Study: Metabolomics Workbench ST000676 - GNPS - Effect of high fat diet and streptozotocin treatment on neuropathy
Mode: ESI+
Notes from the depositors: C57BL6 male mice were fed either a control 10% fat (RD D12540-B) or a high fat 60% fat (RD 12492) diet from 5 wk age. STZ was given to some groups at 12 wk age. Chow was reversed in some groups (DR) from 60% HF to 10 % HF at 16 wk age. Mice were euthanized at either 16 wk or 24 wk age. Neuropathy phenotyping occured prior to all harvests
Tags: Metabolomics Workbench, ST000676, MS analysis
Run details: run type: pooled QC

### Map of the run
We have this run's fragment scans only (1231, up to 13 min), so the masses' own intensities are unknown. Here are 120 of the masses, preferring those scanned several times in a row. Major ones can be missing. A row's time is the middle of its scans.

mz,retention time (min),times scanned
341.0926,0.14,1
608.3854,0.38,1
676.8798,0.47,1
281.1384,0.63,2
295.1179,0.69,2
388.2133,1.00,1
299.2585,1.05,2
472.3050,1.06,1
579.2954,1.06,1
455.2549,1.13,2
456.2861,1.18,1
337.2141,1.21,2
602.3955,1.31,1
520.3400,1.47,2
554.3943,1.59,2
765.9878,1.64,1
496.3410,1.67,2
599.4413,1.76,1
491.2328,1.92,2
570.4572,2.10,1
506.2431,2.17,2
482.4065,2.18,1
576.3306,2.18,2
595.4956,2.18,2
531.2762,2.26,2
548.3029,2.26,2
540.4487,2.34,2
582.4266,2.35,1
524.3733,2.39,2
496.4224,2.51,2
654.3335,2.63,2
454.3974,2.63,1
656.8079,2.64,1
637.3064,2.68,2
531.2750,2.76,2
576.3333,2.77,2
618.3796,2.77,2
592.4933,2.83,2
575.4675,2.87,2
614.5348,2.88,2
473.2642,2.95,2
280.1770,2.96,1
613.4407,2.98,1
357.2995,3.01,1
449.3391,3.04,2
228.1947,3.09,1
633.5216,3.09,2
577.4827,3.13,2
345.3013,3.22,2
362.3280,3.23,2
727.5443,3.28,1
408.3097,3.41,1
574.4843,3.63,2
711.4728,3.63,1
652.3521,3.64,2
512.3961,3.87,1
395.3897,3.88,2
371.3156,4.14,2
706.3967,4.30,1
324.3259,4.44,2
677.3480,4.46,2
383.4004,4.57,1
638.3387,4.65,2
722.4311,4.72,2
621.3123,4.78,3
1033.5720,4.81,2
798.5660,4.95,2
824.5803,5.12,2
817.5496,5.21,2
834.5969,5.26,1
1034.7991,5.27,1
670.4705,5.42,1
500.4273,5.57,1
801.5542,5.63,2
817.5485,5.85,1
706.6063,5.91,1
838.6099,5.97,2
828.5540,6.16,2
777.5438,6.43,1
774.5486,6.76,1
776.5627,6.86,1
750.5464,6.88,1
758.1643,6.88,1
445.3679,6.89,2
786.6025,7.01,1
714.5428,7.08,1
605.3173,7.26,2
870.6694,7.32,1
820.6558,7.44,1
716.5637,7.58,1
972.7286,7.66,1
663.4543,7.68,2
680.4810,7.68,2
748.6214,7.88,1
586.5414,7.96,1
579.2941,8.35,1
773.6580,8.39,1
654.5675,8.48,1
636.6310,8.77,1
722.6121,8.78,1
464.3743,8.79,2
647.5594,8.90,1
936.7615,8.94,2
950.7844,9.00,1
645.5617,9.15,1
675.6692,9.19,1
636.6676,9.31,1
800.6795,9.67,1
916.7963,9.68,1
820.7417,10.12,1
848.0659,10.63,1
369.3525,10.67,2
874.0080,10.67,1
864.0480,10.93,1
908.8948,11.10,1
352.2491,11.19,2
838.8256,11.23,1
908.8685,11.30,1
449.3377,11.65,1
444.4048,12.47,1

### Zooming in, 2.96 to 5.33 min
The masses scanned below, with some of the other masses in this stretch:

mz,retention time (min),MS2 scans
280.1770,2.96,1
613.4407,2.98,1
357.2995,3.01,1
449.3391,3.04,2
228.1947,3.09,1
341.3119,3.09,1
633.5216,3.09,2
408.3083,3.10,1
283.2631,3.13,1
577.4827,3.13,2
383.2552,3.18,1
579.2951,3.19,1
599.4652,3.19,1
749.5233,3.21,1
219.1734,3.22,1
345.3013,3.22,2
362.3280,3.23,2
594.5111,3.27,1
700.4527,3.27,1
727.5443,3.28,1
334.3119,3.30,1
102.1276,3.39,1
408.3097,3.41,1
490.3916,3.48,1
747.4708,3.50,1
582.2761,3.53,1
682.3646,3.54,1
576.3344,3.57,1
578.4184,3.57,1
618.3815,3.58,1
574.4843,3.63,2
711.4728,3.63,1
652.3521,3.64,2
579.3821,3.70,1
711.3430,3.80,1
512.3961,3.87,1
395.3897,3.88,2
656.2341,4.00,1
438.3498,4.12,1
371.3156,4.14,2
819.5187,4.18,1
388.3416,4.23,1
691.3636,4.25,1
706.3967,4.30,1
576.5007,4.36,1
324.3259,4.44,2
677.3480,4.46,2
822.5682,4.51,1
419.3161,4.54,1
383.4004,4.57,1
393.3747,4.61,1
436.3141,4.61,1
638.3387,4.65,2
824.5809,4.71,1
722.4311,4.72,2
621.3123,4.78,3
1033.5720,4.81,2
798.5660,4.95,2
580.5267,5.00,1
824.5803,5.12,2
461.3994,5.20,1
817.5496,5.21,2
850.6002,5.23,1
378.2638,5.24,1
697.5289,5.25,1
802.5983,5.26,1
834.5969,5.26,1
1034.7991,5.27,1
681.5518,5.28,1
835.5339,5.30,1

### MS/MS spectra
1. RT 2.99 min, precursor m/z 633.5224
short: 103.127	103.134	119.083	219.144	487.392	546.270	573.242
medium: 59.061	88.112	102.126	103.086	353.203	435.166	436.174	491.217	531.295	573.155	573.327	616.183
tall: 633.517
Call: Composition C38H69N2O5+; not identified further. Another ion of the same compound would help confirm this.

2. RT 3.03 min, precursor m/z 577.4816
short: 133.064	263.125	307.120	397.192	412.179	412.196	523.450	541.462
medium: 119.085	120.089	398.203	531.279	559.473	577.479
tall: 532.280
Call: Tentative composition C36H65O5+. A better scan would help confirm this.

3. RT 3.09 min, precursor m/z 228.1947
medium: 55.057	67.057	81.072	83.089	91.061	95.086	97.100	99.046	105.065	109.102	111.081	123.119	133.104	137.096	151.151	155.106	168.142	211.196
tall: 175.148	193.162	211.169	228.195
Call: Composition C13H26NO2+; not identified further.

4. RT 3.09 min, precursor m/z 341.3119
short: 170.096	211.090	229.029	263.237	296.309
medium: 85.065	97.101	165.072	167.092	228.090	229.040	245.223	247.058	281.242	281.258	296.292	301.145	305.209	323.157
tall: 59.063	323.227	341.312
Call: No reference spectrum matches. Formula: undetermined. Small ions: 97.101 C7H13+, 85.065 C5H9O+.

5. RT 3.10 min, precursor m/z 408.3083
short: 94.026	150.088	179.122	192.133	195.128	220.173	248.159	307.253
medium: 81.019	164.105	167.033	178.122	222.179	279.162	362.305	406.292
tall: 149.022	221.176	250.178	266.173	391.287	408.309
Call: Tentative composition C22H43NNaO4+. Another ion of the same compound would help confirm this. Estimated probability 0.51.
Fragment ions: 408.309 C22H43NNaO4+ precursor; 266.173 C13H25NNaO3+ loss of C9H18O; 250.178 C13H25NNaO2+ loss of C9H18O2; 221.176 C11H25O4+ loss of C11H18NNa; 178.122 C11H16NO+; 164.105 C8H15NNaO+; 94.026 C3H5NNaO+

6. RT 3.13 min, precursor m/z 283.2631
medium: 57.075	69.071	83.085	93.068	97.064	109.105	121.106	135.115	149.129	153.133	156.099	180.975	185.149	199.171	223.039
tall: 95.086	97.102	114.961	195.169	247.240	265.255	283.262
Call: Composition C18H35O2+; not identified further.

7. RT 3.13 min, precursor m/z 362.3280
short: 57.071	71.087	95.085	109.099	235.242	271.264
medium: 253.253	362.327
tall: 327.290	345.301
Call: Probably MG 17:0, C20H40O4, as [M+NH4]+. Estimated probability 0.83.
Fragment ions: 362.327 C20H44NO4+ precursor; 345.301 C20H41O4+ loss of NH3; 327.290 C20H39O3+ loss of H2O + NH3; 253.253 C17H33O+

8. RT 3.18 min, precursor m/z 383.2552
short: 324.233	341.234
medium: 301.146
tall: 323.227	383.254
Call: Tentative composition C20H40KO4+. Another ion of the same compound would help confirm this.

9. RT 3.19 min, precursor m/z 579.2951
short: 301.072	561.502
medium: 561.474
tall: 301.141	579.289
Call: Tentative composition C32H44NaO8+. Estimated probability 0.90.
Fragment ions: 579.289 C32H44NaO8+ precursor; 301.141 C16H22NaO4+

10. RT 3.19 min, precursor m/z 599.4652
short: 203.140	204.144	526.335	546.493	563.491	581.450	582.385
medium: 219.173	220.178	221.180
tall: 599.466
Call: Tentative composition C36H64NaO5+. Another ion of the same compound would help confirm this.

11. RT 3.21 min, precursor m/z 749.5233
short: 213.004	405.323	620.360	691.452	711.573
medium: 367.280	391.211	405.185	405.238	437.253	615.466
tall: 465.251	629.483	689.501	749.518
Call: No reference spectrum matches. Formula candidates: C42H74N2O7P+, score 0.09. Neutral losses: C2H4O2 to 689.501.

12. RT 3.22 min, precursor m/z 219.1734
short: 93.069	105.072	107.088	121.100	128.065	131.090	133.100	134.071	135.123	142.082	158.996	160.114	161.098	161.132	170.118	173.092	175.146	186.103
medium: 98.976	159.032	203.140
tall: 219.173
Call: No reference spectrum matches. Formula: undetermined. Small ions: 161.132 C12H17+, 133.100 C10H13+, 121.100 C9H13+, 93.069 C7H9+.

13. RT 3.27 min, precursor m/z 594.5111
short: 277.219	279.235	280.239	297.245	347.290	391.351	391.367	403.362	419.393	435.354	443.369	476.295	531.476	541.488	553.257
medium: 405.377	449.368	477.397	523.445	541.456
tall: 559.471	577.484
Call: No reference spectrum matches. Formula: undetermined. Neutral losses: NH3 to 577.484, H2O + NH3 to 559.471.

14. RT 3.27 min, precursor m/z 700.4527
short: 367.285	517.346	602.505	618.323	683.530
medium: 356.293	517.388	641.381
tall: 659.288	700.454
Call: Tentative composition C35H68NNaO9P+.

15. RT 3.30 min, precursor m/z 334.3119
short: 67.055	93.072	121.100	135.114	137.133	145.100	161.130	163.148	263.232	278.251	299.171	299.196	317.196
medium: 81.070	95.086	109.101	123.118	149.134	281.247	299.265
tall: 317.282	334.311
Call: Composition C22H40NO+; not identified further. A better scan would help confirm this. Estimated probability 0.91.
Fragment ions: 334.311 C22H40NO+ precursor; 317.282 C22H37O+ loss of NH3; 163.148 C12H19+ loss of C10H21NO; 137.133 C10H17+ loss of C12H23NO; 109.101 C8H13+; 95.086 C7H11+; 81.070 C6H9+; 67.055 C5H7+

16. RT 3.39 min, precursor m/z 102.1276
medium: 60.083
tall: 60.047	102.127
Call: Tentative composition C6H16N+.

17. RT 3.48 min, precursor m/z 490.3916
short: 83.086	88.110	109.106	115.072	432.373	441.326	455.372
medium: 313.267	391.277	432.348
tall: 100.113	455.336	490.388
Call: Tentative composition C30H52NO4+. A better scan would help confirm this.

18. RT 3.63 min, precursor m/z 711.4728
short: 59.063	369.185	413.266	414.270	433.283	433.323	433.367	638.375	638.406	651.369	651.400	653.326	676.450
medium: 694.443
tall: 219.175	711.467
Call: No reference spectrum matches. Formula candidates: C40H63N4O7+, score 0.21. Neutral losses: NH3 to 694.443.

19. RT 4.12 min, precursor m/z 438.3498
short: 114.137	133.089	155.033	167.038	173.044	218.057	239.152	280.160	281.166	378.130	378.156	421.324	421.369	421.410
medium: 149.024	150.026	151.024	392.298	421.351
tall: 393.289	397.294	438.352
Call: Composition C26H46NO4+; not identified further. What was isolated is the M+2 isotope of that ion.

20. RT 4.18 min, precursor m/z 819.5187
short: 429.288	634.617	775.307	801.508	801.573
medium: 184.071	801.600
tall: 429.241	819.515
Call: Tentative composition C44H77NaO10P+. Another ion of the same compound would help confirm this. Estimated probability 0.74.

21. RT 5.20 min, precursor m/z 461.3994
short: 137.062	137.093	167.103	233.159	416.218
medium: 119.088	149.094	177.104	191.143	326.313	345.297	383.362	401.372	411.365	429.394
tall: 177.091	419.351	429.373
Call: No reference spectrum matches. Formula candidates: C30H53O3+, score 0.25. Neutral losses: CH4O to 429.373, C3H6 to 419.351.

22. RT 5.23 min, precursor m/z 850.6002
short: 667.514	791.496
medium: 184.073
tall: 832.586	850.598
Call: Probably PC 40:6;O, C48H84NO9P, as [M+H]+. Estimated probability 0.85.
Fragment ions: 850.598 C48H85NO9P+ precursor; 832.586 C48H83NO8P+ loss of H2O; 184.073 C5H15NO4P+

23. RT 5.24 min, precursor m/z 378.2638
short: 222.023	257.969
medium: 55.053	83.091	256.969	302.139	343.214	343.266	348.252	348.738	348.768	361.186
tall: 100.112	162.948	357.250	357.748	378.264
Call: Likely formula C22H35NO4 ([M+H]+, ion C22H36NO4+).

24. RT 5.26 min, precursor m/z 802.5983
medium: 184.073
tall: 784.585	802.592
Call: Probably PC 36:2;O, C44H84NO9P, as [M+H]+. A better scan would help confirm this. Estimated probability 0.70.
Fragment ions: 802.592 C44H85NO9P+ precursor; 784.585 C44H83NO8P+ loss of H2O; 184.073 C5H15NO4P+

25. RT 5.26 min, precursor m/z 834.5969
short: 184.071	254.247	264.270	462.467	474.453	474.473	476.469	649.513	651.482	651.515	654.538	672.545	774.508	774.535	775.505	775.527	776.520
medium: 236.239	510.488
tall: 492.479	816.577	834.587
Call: A weak lead: Hex2Cer 32:1;O2, C44H83NO13, [M+H]+. Estimated probability 0.57.
Fragment ions: 834.587 C44H84NO13+ precursor; 816.577 C44H82NO12+ loss of H2O; 510.488 C32H64NO3+; 492.479 C32H62NO2+; 462.467 C31H60NO+

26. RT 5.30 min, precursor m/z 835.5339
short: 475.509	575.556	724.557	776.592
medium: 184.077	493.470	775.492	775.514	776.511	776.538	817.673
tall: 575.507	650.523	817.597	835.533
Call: Tentative composition C43H80O13P+. Another ion of the same compound would help confirm this.

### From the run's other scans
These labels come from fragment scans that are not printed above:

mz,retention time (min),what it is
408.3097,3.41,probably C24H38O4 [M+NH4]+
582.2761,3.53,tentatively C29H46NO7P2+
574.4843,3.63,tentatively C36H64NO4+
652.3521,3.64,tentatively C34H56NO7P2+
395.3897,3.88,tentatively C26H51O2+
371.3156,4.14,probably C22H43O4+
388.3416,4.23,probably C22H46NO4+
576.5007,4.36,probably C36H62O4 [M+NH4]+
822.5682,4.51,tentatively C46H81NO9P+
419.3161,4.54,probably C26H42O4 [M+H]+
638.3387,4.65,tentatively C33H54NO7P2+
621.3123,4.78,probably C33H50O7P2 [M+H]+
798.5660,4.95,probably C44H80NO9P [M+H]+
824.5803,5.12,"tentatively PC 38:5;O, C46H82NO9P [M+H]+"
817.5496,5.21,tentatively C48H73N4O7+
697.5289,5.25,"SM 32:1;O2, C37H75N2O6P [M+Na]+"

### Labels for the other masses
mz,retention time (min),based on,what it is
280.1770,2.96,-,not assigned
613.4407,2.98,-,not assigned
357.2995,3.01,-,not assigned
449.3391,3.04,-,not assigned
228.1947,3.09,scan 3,probably C13H26NO2+
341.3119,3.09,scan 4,not assigned
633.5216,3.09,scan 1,probably C38H69N2O5+
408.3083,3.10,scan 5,tentatively C22H43NNaO4+
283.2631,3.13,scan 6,probably C18H35O2+
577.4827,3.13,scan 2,tentatively C36H65O5+
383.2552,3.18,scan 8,tentatively C20H40KO4+
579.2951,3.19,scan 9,tentatively C32H44NaO8+
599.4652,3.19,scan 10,tentatively C36H64NaO5+
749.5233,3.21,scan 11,not assigned
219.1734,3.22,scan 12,not assigned
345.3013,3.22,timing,probably [M+H]+ of the molecule that gives 362.3280 (likely MG 17:0)
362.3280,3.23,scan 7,"likely MG 17:0, C20H40O4 [M+NH4]+"
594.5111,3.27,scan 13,not assigned
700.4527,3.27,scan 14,tentatively C35H68NNaO9P+
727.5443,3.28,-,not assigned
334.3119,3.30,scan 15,probably C22H40NO+
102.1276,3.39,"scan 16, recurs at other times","tentatively C6H16N+ (perhaps background, or a peak's tail)"
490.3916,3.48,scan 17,tentatively C30H52NO4+
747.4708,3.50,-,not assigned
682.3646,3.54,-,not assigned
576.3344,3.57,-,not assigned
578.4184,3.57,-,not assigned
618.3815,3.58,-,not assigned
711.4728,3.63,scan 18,not assigned
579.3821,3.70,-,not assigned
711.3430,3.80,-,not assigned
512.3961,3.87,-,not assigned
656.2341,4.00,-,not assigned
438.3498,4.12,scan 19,perhaps an isotope peak of C26H46NO4+
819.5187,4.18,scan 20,tentatively C44H77NaO10P+
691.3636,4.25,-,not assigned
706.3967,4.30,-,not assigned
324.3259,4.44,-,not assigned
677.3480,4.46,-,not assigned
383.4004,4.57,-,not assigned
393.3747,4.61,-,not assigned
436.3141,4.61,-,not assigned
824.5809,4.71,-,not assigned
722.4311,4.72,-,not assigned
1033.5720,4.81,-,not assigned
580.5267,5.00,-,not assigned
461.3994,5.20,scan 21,not assigned
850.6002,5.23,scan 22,"likely PC 40:6;O, C48H84NO9P [M+H]+"
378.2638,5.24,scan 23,probably C22H35NO4 [M+H]+
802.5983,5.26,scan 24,"likely PC 36:2;O, C44H84NO9P [M+H]+"
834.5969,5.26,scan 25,"tentatively Hex2Cer 32:1;O2, C44H83NO13 [M+H]+"
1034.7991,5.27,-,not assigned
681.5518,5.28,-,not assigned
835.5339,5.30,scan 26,tentatively C43H80O13P+

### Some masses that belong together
- At 3.23 min, 2 masses probably come from one molecule, likely MG 17:0 (C20H40O4): 362.3280 [M+NH4]+ and 345.3013 [M+H]+.